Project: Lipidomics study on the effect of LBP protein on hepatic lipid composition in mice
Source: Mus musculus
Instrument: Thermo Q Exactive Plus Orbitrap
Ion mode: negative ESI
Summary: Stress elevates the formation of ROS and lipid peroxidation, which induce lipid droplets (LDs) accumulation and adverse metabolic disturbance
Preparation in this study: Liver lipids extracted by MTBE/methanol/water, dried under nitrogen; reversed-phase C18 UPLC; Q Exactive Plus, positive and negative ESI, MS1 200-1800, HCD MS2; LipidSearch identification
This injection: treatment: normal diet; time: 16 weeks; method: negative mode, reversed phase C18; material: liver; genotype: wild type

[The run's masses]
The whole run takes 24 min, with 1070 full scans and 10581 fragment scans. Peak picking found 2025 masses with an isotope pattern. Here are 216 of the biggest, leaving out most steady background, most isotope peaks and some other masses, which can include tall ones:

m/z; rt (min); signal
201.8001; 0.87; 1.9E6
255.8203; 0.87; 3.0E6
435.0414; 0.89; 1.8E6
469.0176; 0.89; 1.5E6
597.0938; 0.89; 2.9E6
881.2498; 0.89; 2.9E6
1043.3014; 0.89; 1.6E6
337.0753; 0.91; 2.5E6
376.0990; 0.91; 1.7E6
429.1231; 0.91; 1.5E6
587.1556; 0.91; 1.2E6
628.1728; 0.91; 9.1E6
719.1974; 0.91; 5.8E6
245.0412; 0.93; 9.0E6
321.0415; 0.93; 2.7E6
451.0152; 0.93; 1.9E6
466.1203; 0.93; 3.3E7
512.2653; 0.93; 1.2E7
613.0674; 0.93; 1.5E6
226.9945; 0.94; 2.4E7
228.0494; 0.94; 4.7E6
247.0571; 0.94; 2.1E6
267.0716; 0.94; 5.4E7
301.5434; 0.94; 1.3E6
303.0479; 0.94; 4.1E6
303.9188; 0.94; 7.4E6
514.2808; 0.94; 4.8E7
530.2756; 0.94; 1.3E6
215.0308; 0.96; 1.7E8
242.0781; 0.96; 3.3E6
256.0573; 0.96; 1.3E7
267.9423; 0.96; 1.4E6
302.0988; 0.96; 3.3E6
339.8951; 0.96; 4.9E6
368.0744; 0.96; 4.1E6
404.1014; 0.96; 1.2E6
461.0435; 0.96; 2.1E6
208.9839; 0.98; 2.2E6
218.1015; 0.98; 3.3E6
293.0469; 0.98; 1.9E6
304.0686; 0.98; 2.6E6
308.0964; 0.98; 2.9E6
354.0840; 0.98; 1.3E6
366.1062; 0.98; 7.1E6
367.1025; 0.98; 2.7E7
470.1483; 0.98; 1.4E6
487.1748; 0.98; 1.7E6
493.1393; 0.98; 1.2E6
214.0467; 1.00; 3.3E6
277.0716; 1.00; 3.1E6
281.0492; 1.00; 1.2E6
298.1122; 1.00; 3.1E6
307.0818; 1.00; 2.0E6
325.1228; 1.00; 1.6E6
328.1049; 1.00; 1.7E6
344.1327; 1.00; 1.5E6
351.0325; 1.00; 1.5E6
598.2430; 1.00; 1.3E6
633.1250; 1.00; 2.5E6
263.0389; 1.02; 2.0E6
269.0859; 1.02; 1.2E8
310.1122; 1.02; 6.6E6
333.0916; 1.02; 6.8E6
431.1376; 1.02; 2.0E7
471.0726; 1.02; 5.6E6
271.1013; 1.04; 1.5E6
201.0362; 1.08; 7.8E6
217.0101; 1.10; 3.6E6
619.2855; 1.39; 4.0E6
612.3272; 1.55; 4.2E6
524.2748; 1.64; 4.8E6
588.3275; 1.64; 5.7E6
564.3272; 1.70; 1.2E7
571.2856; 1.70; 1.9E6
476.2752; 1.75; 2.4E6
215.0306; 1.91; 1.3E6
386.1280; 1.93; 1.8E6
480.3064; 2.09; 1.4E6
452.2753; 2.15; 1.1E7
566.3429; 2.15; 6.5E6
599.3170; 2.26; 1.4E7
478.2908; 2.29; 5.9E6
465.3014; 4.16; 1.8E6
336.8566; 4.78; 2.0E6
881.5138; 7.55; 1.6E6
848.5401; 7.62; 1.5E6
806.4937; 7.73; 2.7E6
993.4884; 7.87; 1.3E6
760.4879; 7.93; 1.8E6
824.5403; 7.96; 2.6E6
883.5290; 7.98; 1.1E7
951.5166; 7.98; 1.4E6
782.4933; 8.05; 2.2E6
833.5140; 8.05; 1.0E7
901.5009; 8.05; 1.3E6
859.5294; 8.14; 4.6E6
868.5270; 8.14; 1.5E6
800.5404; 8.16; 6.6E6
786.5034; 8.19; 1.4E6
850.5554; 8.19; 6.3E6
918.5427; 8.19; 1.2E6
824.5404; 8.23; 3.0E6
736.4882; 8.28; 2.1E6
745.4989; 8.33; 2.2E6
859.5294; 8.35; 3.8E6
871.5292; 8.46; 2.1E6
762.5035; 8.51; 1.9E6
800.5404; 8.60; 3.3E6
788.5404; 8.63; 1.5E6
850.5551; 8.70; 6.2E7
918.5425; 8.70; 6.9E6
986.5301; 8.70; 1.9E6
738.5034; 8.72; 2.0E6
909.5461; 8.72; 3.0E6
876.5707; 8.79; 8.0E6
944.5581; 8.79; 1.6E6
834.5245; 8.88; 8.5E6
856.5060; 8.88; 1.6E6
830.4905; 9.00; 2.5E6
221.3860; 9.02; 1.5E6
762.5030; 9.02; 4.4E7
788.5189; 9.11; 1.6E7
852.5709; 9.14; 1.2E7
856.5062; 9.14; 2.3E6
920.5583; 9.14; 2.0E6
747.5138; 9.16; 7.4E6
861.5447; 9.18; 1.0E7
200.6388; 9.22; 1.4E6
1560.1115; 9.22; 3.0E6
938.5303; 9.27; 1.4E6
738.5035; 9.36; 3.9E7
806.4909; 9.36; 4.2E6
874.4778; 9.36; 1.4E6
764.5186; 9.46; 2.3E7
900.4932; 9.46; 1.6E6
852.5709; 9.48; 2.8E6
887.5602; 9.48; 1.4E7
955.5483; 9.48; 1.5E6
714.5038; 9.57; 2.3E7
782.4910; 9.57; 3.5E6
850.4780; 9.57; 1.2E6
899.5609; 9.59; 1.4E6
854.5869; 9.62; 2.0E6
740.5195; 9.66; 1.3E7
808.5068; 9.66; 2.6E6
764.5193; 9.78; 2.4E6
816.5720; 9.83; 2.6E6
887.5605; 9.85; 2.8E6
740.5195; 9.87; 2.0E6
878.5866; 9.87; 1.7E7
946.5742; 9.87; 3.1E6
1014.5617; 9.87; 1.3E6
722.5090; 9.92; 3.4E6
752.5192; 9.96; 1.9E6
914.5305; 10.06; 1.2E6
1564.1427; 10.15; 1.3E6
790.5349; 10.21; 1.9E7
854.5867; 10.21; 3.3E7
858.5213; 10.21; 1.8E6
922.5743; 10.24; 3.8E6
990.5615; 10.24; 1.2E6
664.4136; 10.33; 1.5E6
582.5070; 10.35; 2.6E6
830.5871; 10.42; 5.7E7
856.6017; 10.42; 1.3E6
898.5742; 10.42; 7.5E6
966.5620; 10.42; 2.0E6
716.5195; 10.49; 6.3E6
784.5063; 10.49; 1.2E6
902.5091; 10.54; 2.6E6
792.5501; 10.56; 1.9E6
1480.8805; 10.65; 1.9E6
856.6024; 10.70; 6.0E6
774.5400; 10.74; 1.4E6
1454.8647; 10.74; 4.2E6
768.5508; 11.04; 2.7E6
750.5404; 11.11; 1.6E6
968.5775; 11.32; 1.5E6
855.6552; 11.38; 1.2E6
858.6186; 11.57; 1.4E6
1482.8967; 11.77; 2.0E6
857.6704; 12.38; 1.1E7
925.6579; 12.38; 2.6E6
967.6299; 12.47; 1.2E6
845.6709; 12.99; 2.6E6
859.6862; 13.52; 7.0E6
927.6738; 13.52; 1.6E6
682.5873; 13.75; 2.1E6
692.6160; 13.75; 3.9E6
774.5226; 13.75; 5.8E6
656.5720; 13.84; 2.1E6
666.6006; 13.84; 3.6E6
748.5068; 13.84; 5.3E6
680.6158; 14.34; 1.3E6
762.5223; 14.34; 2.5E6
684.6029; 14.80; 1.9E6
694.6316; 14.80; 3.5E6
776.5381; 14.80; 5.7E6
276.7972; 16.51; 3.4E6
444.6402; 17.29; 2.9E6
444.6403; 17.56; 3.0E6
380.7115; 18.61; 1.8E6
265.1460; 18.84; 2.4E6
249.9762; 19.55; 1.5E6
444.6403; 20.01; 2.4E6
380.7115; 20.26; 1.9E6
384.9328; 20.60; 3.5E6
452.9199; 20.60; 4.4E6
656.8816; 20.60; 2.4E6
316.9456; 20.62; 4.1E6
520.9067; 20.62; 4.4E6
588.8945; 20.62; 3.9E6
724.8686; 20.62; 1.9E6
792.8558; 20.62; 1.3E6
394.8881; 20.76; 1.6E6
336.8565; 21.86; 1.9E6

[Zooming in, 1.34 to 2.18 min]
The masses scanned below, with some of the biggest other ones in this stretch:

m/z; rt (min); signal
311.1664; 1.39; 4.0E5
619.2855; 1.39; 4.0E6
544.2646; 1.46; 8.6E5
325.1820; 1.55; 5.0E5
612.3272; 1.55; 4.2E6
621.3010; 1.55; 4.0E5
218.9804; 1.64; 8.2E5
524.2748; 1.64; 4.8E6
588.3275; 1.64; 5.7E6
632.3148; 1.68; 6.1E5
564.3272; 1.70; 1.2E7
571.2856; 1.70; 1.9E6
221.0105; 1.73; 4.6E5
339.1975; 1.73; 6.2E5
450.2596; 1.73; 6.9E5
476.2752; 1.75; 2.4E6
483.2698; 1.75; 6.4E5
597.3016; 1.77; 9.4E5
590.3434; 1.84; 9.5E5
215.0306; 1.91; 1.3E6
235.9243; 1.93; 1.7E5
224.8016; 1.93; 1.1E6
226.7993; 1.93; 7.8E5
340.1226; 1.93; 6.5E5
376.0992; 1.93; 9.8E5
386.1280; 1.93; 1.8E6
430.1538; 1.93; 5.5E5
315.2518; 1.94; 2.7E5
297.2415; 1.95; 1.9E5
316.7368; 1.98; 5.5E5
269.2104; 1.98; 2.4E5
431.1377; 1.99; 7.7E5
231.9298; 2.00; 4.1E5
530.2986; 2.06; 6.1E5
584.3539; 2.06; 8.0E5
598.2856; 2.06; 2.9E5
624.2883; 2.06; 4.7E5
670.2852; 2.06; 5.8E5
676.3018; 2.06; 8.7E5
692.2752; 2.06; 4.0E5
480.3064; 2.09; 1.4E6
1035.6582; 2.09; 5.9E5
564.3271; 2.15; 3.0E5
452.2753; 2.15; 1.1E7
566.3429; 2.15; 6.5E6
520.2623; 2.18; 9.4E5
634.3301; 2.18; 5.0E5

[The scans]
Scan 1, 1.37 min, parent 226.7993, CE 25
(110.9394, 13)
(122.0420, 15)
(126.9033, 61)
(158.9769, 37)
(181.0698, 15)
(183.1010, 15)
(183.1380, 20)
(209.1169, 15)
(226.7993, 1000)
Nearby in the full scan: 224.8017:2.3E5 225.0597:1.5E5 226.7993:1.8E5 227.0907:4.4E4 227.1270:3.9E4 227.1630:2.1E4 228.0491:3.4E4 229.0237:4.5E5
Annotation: Reads as inorganic or metal-containing ion. A better scan would help confirm this.

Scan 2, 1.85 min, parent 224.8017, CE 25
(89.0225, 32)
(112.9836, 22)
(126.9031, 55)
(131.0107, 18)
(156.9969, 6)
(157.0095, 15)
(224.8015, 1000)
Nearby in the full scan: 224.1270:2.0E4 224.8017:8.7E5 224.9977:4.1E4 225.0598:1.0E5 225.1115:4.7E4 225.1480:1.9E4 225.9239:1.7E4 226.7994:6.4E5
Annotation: Reads as inorganic or metal-containing ion. A better scan would help confirm this.

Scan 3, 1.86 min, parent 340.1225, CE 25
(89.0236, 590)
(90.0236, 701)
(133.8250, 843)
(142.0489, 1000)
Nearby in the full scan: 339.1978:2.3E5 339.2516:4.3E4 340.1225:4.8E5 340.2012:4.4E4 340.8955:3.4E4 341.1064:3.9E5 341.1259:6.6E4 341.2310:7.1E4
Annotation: Tentative composition C12H22NO10-. A better scan would help confirm this.
Assigned peaks:
89.0236 C3H5O3-
142.0489 C6H8NO3-
Ranked candidates for C12H23NO10 [M-H]-:
Trehalosamine, NC1C(OC2OC(CO)C(O)C(O)C2O)OC(CO)C(O)C1O, p=0.11
6-(alpha-glucosaminyl)-1D-myo-inositol, NC1C(OC2C(O)C(O)C(O)C(O)C2O)OC(CO)C(O)C1O, p=0.09
3-trehalosamine, NC1C(O)C(CO)OC(OC2OC(CO)C(O)C(O)C2O)C1O, p=0.05
OCC1NC(O)C(O)C(O)C1OC1OC(CO)C(O)C(O)C1O, p=0.04
not listed, p=0.71

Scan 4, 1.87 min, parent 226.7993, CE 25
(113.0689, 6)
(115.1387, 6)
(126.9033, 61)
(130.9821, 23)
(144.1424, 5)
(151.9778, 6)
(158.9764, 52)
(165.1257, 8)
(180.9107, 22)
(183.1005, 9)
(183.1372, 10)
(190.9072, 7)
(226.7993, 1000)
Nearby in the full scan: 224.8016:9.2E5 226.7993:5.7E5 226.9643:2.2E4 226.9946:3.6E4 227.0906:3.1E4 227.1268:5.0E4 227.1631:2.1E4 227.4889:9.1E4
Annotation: Reads as inorganic or metal-containing ion.

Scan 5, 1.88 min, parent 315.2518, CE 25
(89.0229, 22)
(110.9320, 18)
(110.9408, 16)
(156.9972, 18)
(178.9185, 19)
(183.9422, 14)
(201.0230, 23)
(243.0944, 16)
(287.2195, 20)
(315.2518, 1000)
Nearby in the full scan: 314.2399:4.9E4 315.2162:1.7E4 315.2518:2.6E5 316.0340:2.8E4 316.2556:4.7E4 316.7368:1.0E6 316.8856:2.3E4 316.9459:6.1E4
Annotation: Tentative composition C18H35O4-.

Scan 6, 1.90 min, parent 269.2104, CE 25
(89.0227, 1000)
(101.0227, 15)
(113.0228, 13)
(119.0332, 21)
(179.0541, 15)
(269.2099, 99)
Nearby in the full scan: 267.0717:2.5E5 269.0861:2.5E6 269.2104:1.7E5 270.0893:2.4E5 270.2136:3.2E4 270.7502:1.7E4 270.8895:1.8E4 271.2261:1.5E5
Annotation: Composition C16H29O3-; not identified further. A better scan would help confirm this. Some main peaks are unassigned, so the spectrum may be mixed. The spectrum may be mixed.

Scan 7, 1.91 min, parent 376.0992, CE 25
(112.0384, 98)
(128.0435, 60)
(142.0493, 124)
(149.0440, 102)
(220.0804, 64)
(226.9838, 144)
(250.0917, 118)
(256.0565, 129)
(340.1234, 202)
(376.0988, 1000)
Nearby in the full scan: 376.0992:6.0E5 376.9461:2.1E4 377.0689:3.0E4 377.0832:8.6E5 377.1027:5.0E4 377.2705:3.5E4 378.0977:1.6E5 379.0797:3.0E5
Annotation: Elutes with scan 3, and the two masses fit one molecule, C12H23NO10, as [M-H]- there and [M+Cl]- here. That would make the ion C12H23ClNO10-.
Assigned peaks:
142.0493 C6H8NO3-
149.0440 C5H9O5-
220.0804 C8H14NO6-
250.0917 C9H16NO7-
256.0565 C8H15ClNO6-
340.1234 C12H22NO10-
376.0988 precursor

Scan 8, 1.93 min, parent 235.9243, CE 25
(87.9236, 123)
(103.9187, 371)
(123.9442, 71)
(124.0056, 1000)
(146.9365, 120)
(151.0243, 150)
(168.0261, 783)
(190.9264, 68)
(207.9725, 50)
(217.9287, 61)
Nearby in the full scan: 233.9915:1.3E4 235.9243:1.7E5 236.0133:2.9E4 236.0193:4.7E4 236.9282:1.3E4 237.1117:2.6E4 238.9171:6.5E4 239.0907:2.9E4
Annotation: Reads as inorganic or metal-containing ion. A better scan would help confirm this.

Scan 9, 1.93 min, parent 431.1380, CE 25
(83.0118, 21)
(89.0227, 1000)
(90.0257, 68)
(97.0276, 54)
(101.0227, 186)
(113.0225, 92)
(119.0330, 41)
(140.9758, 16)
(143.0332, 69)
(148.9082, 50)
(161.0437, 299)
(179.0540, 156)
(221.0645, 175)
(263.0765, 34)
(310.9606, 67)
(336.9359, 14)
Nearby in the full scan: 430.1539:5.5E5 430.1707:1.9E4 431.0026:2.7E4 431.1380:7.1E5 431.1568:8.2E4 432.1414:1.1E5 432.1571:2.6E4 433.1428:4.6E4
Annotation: Tentative composition C15H27O14-. Some main peaks are unassigned, so the spectrum may be mixed.

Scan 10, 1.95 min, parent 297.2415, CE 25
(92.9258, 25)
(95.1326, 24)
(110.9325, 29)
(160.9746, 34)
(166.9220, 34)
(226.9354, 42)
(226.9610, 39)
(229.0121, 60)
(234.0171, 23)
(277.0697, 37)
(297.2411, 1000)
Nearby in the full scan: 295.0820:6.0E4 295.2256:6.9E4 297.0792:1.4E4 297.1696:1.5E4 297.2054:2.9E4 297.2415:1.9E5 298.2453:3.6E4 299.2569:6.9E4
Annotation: Tentative composition C18H33O3-.

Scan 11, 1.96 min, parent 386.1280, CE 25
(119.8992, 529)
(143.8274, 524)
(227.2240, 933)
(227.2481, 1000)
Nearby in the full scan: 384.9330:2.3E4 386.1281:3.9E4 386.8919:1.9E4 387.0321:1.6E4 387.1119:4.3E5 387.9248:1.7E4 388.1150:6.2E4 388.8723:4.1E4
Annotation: Elutes with scan 3, and the two masses fit one molecule, C12H23NO10, as [M-H]- there and [M+HCOO]- here. That would make the ion C13H24NO12-.

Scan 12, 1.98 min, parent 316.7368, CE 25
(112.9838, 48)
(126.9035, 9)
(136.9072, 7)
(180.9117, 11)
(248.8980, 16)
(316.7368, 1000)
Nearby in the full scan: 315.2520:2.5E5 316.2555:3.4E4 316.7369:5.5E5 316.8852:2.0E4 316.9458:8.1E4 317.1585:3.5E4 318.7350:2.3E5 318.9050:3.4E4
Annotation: Reads as inorganic or metal-containing ion.

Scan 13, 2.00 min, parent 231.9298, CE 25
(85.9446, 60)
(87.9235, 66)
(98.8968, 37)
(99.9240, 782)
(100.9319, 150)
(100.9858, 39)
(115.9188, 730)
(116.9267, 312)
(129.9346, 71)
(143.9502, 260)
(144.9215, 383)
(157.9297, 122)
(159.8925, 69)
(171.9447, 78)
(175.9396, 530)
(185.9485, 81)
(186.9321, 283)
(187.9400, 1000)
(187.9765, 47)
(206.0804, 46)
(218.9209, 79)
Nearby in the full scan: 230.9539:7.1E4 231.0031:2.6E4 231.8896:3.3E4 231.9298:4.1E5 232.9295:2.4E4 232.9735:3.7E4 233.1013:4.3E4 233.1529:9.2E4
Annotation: Reads as inorganic or metal-containing ion.

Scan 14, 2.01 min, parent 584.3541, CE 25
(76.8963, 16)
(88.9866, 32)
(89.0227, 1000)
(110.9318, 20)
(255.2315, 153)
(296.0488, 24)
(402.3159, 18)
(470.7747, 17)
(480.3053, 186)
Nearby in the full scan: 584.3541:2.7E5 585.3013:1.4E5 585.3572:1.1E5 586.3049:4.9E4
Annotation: Tentative composition C27H55NO10P-. This ion alone may not settle the call. Some main peaks are unassigned, so the spectrum may be mixed.

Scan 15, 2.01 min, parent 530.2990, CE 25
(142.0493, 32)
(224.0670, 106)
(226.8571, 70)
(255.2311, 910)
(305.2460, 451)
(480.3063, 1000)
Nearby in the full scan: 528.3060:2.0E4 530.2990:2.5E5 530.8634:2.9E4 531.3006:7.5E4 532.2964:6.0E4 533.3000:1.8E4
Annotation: Composition C24H50ClNO7P-; not identified further. Likely class: Glycerophospholipids.
Assigned peaks:
255.2311 C16H31O2-

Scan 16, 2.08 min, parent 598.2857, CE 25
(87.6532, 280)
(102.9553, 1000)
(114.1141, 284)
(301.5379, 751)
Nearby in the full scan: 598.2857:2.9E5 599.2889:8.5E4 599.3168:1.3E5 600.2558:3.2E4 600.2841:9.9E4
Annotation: Composition C25H51ClNNaO9P-; not identified further. This ion alone may not settle the call.

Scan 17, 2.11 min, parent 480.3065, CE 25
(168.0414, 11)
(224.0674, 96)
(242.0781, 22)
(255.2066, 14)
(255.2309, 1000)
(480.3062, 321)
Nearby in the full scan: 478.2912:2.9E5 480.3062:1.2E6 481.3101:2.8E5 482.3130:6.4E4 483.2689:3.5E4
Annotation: Elutes with scan 14, which has this ion among its fragments, so it may be a piece formed before the scan. From this scan alone: Composition C23H47NO7P-; not identified further.
Assigned peaks:
224.0674 C7H15NO5P-
255.2309 C16H31O2-
480.3062 precursor

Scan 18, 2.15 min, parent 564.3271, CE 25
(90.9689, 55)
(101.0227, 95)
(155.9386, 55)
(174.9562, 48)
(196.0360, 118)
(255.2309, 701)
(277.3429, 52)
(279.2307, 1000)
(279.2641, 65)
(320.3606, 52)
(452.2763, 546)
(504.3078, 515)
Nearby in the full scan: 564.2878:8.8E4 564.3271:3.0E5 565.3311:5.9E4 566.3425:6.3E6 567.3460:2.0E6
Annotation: Level 3: LPC 18:2 | C26H50NO7P | [M+HCOO]-. Double-bond position and branching are not determined.
Assigned peaks:
101.0227 C4H5O3-
196.0360 C5H11NO5P-
255.2309 C16H31O2-
279.2307 C18H31O2-
452.2763 C21H43NO7P-

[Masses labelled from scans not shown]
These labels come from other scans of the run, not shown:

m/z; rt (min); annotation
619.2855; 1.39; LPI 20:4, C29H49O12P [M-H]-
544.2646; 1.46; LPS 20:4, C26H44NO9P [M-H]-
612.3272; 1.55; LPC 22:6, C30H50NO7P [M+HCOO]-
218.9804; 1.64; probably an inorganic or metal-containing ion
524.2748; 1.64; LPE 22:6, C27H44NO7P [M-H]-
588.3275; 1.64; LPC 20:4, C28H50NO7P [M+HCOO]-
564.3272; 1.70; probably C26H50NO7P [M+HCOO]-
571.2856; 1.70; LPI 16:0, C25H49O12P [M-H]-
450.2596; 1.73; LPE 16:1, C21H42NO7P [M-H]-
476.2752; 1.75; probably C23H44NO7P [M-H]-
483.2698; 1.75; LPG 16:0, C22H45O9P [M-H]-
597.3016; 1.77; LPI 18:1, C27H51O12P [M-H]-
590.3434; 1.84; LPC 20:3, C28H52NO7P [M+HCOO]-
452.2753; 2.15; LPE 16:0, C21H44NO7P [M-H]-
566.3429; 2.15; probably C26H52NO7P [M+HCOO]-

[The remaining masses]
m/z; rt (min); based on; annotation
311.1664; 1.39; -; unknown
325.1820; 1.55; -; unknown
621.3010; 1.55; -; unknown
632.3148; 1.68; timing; probably [M+HCOO+HCOONa]- of the molecule that gives 564.3272 (C26H50NO7P)
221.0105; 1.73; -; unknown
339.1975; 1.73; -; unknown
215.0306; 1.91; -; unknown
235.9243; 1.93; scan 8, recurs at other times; probably an inorganic or metal-containing ion (perhaps background, or a peak's tail)
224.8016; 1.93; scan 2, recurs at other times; probably an inorganic or metal-containing ion (perhaps background, or a peak's tail)
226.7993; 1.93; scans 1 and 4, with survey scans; probably an isotope peak of 224.8016
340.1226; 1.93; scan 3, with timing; probably [M-H]- of the molecule that gives 386.1280 (tentatively C12H23NO10)
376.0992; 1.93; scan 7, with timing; probably [M+Cl]- of the molecule that gives 386.1280 (tentatively C12H23NO10)
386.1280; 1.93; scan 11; tentatively C13H24NO12- (the spectrum may be mixed), which with 340.1226 and 376.0992 fits [M+HCOO]- of C12H23NO10
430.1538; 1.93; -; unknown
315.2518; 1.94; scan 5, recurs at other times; tentatively C18H35O4- (perhaps background, or a peak's tail)
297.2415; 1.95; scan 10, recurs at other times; tentatively C18H33O3- (perhaps background, or a peak's tail)
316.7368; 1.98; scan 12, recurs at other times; probably an inorganic or metal-containing ion (perhaps background, or a peak's tail)
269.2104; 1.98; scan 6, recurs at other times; probably C16H29O3- (the spectrum may be mixed) (perhaps background, or a peak's tail)
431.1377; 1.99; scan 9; tentatively C15H27O14- (the spectrum may be mixed)
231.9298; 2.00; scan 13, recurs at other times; probably an inorganic or metal-containing ion (perhaps background, or a peak's tail)
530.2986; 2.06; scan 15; C24H50ClNO7P-
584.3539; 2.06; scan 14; tentatively C27H55NO10P- (the spectrum may be mixed)
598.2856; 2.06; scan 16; probably C25H51ClNNaO9P-
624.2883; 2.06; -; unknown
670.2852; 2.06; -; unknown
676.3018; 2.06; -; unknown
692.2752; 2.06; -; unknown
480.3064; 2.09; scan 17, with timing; C23H47NO7P-, probably an in-source fragment of the molecule that gives 584.3539 (tentatively C27H55NO10P-)
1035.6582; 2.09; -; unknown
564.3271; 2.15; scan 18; LPC 18:2, C26H50NO7P [M+HCOO]-
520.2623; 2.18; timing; probably [M-H+HCOONa]- of the molecule that gives 452.2753 (LPE 16:0)
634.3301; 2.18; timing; probably [M+HCOO+HCOONa]- of the molecule that gives 566.3429 (C26H52NO7P)

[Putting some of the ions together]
- At 1.70 min, 2 masses probably come from one molecule, C26H50NO7P: 564.3272 [M+HCOO]- and 632.3148 [M+HCOO+HCOONa]-.
- At 1.93 min, 3 masses probably come from one molecule, C12H23NO10: 386.1280 [M+HCOO]-, 340.1226 [M-H]- and 376.0992 [M+Cl]-.
- At 2.15 min, 2 masses probably come from one molecule, LPE 16:0 (C21H44NO7P): 452.2753 [M-H]- and 520.2623 [M-H+HCOONa]-.
- At 2.15 min, 2 masses probably come from one molecule, C26H52NO7P: 566.3429 [M+HCOO]- and 634.3301 [M+HCOO+HCOONa]-.